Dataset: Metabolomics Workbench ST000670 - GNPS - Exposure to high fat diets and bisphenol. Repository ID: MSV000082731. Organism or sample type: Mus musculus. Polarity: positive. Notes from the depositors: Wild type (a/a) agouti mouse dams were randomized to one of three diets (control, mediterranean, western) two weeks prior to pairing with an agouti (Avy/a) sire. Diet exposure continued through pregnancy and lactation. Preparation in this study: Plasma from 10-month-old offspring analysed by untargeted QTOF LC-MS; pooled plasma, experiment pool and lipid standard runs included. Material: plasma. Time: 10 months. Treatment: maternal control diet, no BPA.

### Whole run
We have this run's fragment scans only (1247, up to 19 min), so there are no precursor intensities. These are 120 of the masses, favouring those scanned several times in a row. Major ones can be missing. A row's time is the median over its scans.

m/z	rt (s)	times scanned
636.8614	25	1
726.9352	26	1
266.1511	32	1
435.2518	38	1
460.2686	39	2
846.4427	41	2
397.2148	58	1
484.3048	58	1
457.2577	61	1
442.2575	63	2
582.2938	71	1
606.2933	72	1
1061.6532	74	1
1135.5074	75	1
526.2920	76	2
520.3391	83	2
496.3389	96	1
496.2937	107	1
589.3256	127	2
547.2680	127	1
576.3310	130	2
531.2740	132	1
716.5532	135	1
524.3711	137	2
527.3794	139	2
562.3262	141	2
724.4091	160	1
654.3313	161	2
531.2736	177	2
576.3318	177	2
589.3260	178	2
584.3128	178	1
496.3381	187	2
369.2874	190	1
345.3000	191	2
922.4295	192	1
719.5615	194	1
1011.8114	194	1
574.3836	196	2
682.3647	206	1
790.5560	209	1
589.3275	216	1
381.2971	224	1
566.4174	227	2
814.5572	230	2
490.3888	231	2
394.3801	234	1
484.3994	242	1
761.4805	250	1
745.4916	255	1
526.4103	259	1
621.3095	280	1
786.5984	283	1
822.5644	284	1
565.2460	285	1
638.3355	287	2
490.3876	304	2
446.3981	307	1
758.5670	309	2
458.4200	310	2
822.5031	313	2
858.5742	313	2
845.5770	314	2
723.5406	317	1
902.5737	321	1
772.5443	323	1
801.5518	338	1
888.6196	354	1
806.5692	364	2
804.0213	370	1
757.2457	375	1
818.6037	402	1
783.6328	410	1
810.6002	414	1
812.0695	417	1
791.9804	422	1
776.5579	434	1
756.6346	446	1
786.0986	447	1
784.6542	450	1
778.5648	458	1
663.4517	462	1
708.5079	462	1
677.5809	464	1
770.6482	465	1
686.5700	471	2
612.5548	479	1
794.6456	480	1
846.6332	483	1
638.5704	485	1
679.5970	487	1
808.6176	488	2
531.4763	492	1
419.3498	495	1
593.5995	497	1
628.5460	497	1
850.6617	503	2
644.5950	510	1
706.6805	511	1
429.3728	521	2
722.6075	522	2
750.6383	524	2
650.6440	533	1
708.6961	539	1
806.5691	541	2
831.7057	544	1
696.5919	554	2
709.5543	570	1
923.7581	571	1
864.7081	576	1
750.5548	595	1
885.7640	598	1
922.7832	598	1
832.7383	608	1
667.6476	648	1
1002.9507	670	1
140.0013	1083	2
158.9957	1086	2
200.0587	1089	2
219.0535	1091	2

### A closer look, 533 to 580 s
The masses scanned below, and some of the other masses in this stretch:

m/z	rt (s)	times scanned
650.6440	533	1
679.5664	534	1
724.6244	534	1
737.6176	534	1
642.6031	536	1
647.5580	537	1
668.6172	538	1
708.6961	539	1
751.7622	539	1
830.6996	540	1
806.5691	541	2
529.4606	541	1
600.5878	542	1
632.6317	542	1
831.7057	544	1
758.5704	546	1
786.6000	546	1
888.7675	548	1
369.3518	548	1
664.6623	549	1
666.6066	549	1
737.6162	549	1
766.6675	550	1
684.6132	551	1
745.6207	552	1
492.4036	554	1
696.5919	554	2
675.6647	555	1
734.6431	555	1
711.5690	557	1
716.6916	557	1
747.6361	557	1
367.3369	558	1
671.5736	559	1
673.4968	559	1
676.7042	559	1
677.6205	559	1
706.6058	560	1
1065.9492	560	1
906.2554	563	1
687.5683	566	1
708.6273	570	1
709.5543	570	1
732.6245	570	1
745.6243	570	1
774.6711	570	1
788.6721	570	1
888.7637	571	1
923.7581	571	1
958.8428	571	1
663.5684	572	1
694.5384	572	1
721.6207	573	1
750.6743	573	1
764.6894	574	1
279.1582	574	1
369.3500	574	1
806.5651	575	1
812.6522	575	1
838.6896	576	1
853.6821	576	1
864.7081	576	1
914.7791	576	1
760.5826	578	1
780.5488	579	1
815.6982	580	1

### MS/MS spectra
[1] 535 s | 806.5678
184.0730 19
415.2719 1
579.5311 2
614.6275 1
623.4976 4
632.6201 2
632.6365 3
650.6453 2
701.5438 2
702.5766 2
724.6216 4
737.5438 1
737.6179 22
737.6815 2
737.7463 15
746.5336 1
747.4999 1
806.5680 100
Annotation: Tentative composition C46H81NO8P+.

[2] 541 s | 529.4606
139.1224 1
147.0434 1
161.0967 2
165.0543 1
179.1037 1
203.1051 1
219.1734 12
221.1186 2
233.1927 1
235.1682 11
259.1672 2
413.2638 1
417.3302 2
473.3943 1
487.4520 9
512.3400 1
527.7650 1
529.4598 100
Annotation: Tentative composition C35H61O3+.
Candidates for C35H60O3 [M+H]+, with the chance of each:
- CCCCCCCCCCCCCCCCCCOC(=O)C=Cc1cc(C(C)(C)C)c(O)c(C(C)(C)C)c1 (0.12)
- not listed (0.88)
Peaks:
- 147.0434 C9H7O2+
- 161.0967 C11H13O+
- 165.0543 C9H9O3+
- 219.1734 C15H23O+
- 221.1186 C13H17O3+
- 235.1682 C15H23O2+
- 487.4520 C33H59O2+ (loss of C2H2O)
- 529.4598 C35H61O3+ (precursor)

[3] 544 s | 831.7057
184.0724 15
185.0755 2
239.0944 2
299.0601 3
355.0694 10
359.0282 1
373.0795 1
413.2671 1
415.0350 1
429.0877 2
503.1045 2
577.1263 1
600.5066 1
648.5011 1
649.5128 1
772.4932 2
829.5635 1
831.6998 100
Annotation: Tentative composition C48H97NO7P+. What was isolated is the M+1 isotope of that ion.

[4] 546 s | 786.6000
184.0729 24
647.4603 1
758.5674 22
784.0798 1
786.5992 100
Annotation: Tentative composition C44H85NO8P+.
Peaks:
- 184.0729 C5H15NO4P+
- 758.5674 C42H81NO8P+ (loss of C2H4)
- 786.5992 C44H85NO8P+ (precursor)

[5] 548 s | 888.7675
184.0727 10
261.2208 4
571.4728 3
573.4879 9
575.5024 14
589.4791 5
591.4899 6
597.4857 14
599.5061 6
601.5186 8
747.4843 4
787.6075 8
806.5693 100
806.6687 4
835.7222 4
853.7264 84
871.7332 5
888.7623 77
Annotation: The ion is C55H102NO7+. A better scan would help confirm this.

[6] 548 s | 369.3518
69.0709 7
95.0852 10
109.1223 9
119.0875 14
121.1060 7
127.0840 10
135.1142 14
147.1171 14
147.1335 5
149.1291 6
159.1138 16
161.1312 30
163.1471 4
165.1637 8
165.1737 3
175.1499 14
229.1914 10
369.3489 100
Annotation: The ion is C27H45+. Possibly formed in the source.

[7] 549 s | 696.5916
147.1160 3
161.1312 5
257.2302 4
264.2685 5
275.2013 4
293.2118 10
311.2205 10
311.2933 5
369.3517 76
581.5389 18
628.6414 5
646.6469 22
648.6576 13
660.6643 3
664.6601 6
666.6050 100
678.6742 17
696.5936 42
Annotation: Tentative composition C45H78NO4+.

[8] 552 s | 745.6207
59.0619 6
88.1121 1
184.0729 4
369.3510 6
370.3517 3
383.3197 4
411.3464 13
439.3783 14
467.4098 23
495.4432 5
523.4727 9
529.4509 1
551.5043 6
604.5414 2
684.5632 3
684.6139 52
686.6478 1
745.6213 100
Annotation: Tentative composition C42H86N2O6P+.

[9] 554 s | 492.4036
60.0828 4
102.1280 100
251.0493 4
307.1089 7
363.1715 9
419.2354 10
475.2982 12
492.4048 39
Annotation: Tentative composition C30H54NO4+. A better scan would help confirm this.

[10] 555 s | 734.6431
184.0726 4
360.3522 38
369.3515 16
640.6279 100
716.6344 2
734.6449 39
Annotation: Tentative composition C49H84NO3+. A better scan would help confirm this. Some main peaks are unassigned, so the spectrum may be mixed.

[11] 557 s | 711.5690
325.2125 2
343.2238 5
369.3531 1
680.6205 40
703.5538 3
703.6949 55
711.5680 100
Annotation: Tentative composition C47H76NaO3+. A better scan would help confirm this.

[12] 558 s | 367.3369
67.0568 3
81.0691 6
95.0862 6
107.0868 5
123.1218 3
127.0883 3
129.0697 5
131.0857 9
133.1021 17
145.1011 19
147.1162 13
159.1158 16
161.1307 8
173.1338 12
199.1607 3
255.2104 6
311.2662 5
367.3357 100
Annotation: Tentative composition C27H43+.
Peaks:
- 81.0691 C6H9+
- 95.0862 C7H11+
- 107.0868 C8H11+
- 129.0697 C10H9+
- 131.0857 C10H11+
- 133.1021 C10H13+
- 145.1011 C11H13+
- 147.1162 C11H15+
- 159.1158 C12H15+
- 173.1338 C13H17+ (loss of C14H26)
- 255.2104 C19H27+ (loss of C8H16)
- 367.3357 C27H43+ (precursor)

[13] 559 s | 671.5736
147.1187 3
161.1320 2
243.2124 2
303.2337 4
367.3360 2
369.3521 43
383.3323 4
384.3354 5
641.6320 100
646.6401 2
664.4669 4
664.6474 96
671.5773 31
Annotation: The ion is C47H75O2+. A better scan would help confirm this. Some main peaks are unassigned, so the spectrum may be mixed.

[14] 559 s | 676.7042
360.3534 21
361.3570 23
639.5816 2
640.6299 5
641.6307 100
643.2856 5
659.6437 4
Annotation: Reads as inorganic or metal-containing ion.

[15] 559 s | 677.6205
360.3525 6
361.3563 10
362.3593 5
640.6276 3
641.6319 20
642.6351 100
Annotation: Reads as inorganic or metal-containing ion.

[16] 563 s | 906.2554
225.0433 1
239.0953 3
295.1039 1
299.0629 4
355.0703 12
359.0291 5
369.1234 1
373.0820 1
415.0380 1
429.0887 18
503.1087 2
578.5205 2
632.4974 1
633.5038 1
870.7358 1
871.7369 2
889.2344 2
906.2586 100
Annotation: Reads as siloxane background ion.

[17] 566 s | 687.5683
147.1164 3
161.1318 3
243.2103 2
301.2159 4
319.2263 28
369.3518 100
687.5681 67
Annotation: Tentative composition C45H76NaO3+. This spectrum alone may not be enough to confirm it.

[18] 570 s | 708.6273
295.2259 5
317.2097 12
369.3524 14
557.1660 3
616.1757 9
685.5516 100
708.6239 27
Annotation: Likely formula C47H78O3 ([M+NH4]+, ion C47H82NO3+). Some main peaks are unassigned, so the spectrum may be mixed.

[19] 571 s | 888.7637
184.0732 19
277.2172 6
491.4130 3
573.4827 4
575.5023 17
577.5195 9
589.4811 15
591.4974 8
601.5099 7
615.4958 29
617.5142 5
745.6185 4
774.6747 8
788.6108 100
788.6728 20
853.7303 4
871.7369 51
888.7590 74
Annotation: The ion is C55H102NO7+. A better scan would help confirm this.
Peaks:
- 277.2172 C18H29O2+
- 575.5023 C37H67O4+
- 577.5195 C37H69O4+
- 589.4811 C37H65O5+
- 591.4974 C37H67O5+
- 615.4958 C39H67O5+
- 617.5142 C39H69O5+
- 774.6747 C52H88NO3+
- 788.6728 C49H90NO6+ (loss of C6H12O)
- 853.7303 C55H97O6+ (loss of H2O + NH3)
- 871.7369 C55H99O7+ (loss of NH3)
- 888.7590 C55H102NO7+ (precursor)

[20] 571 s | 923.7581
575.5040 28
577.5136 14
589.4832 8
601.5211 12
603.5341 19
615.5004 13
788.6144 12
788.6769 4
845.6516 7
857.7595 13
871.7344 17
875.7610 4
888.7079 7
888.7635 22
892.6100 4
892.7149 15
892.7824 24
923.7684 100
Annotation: Precursor loses CH5N to 892.7149, CH4S to 875.7610. No formula scored well. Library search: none.

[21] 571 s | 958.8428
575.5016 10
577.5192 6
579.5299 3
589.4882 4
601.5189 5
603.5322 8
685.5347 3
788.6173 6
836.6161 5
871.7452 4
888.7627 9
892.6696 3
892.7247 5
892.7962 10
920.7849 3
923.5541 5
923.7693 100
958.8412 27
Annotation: Tentative composition C60H112NO7+. Some main peaks are unassigned, so the spectrum may be mixed.

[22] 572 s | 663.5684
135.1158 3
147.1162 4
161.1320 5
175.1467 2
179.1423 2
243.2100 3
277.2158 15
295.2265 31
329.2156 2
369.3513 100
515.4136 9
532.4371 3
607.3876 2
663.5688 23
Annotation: Likely formula C45H74O3 ([M+H]+, ion C45H75O3+).
Candidates for C45H74O3 [M+H]+, with the chance of each:
- CCCCCc1oc(CCCCCCC(=O)OC2CCC3(C)C(=CCC4C3CCC3(C)C(C(C)CCCC(C)C)CCC43)C2)c(C)c1C (0.14)
- not listed (0.86)
Peaks:
- 161.1320 C12H17+
- 277.2158 C18H29O2+
- 295.2265 C18H31O3+
- 369.3513 C27H45+
- 663.5688 C45H75O3+ (precursor)

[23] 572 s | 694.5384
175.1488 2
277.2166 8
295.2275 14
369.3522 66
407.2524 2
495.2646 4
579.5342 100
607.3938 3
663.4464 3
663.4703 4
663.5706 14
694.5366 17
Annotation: Tentative composition C37H77NO8P+. A better scan would help confirm this.

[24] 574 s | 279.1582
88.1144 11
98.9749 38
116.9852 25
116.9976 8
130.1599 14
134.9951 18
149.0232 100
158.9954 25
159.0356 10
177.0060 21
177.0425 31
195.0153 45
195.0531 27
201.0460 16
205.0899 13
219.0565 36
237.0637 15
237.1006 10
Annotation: Likely formula C16H22O4 ([M+H]+, ion C16H23O4+). Some main peaks are unassigned, so the spectrum may be mixed.

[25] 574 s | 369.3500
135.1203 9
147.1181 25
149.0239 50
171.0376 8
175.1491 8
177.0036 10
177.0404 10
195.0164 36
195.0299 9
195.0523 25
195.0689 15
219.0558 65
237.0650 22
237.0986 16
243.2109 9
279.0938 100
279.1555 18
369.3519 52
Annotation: The ion is C27H45+. A better scan would help confirm this. Some main peaks are unassigned, so the spectrum may be mixed.

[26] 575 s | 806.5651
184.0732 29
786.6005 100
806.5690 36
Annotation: The ion is C46H81NO8P+. A better scan would help confirm this. Some main peaks are unassigned, so the spectrum may be mixed.

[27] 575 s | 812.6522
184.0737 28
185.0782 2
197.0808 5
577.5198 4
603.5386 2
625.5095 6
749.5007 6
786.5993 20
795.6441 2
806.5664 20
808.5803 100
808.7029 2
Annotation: Tentative composition C47H91NO7P+. Some main peaks are unassigned, so the spectrum may be mixed.

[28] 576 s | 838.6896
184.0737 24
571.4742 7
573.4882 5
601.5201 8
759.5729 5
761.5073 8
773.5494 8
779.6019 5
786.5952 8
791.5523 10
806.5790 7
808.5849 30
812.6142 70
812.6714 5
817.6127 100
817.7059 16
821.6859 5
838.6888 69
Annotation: Tentative composition C53H92NO6+. Some main peaks are unassigned, so the spectrum may be mixed.

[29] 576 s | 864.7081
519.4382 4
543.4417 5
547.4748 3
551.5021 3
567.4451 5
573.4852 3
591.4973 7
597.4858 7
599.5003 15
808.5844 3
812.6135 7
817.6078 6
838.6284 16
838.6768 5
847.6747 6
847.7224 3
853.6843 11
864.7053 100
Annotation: Tentative composition C55H94NO6+.
Peaks:
- 519.4382 C33H59O4+
- 543.4417 C35H59O4+
- 547.4748 C35H63O4+
- 551.5021 C35H67O4+
- 567.4451 C37H59O4+
- 573.4852 C37H65O4+
- 591.4973 C37H67O5+
- 597.4858 C39H65O4+
- 599.5003 C39H67O4+
- 864.7053 C55H94NO6+ (precursor)

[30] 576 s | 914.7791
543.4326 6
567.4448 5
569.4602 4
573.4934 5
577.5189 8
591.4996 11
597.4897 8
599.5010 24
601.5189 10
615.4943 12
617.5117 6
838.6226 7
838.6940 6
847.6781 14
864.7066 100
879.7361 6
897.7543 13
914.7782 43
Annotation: Tentative composition C57H104NO7+. A better scan would help confirm this.

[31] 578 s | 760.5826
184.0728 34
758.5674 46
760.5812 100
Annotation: The ion is C42H83NO8P+.

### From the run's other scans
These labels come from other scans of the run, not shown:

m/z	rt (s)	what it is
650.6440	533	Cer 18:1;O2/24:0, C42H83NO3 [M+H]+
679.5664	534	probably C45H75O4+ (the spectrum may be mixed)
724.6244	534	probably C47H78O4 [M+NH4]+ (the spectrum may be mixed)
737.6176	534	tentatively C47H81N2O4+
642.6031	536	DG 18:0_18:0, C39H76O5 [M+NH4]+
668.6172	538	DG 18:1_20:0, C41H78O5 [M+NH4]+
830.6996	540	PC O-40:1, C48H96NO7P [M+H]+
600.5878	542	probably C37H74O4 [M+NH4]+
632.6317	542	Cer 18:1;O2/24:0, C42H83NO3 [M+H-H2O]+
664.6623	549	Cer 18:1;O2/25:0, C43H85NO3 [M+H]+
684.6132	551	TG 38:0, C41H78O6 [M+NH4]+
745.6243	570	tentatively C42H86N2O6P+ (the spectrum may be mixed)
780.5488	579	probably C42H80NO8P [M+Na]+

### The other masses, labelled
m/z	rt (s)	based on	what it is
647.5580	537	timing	probably [M+Na]+ of the molecule that gives 642.6031 (DG 18:0_18:0)
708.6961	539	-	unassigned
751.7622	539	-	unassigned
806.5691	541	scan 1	tentatively C46H81NO8P+
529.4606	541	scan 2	tentatively C35H61O3+
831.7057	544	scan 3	perhaps an isotope peak of C48H97NO7P+
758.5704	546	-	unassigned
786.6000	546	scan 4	tentatively C44H85NO8P+
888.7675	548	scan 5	probably C55H102NO7+
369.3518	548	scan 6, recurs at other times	probably C27H45+ (perhaps background, or a peak's tail)
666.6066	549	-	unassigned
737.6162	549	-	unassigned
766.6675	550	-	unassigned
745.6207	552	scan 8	tentatively C42H86N2O6P+
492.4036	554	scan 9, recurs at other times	tentatively C30H54NO4+ (perhaps background, or a peak's tail)
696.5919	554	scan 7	tentatively C45H78NO4+
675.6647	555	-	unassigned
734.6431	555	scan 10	tentatively C49H84NO3+ (the spectrum may be mixed)
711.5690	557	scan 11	tentatively C47H76NaO3+
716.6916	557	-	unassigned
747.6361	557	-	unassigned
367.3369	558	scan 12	tentatively C27H43+
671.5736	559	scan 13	probably C47H75O2+ (the spectrum may be mixed)
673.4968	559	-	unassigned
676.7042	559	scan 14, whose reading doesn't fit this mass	unassigned
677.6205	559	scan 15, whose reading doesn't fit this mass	unassigned
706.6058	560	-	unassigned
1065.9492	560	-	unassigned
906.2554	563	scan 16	probably a siloxane background ion
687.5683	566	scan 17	tentatively C45H76NaO3+
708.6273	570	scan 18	probably C47H78O3 [M+NH4]+ (the spectrum may be mixed)
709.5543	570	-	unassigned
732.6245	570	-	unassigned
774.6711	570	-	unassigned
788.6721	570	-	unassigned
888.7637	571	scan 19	probably C55H102NO7+
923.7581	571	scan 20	unassigned
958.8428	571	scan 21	tentatively C60H112NO7+ (the spectrum may be mixed)
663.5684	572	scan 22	probably C45H74O3 [M+H]+
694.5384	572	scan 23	tentatively C37H77NO8P+
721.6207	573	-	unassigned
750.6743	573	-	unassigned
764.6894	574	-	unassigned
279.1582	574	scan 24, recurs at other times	probably C16H22O4 [M+H]+ (the spectrum may be mixed) (perhaps background, or a peak's tail)
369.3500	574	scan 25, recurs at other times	probably C27H45+ (the spectrum may be mixed) (perhaps background, or a peak's tail)
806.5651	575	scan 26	probably C46H81NO8P+ (the spectrum may be mixed)
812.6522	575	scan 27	tentatively C47H91NO7P+ (the spectrum may be mixed)
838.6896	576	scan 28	tentatively C53H92NO6+ (the spectrum may be mixed)
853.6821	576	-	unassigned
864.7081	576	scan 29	tentatively C55H94NO6+
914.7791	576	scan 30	tentatively C57H104NO7+
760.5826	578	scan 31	probably C42H83NO8P+
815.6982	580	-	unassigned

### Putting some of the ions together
- At 536 s, 2 masses probably come from one molecule, DG 18:0_18:0 (C39H76O5): 642.6031 [M+NH4]+ and 647.5580 [M+Na]+.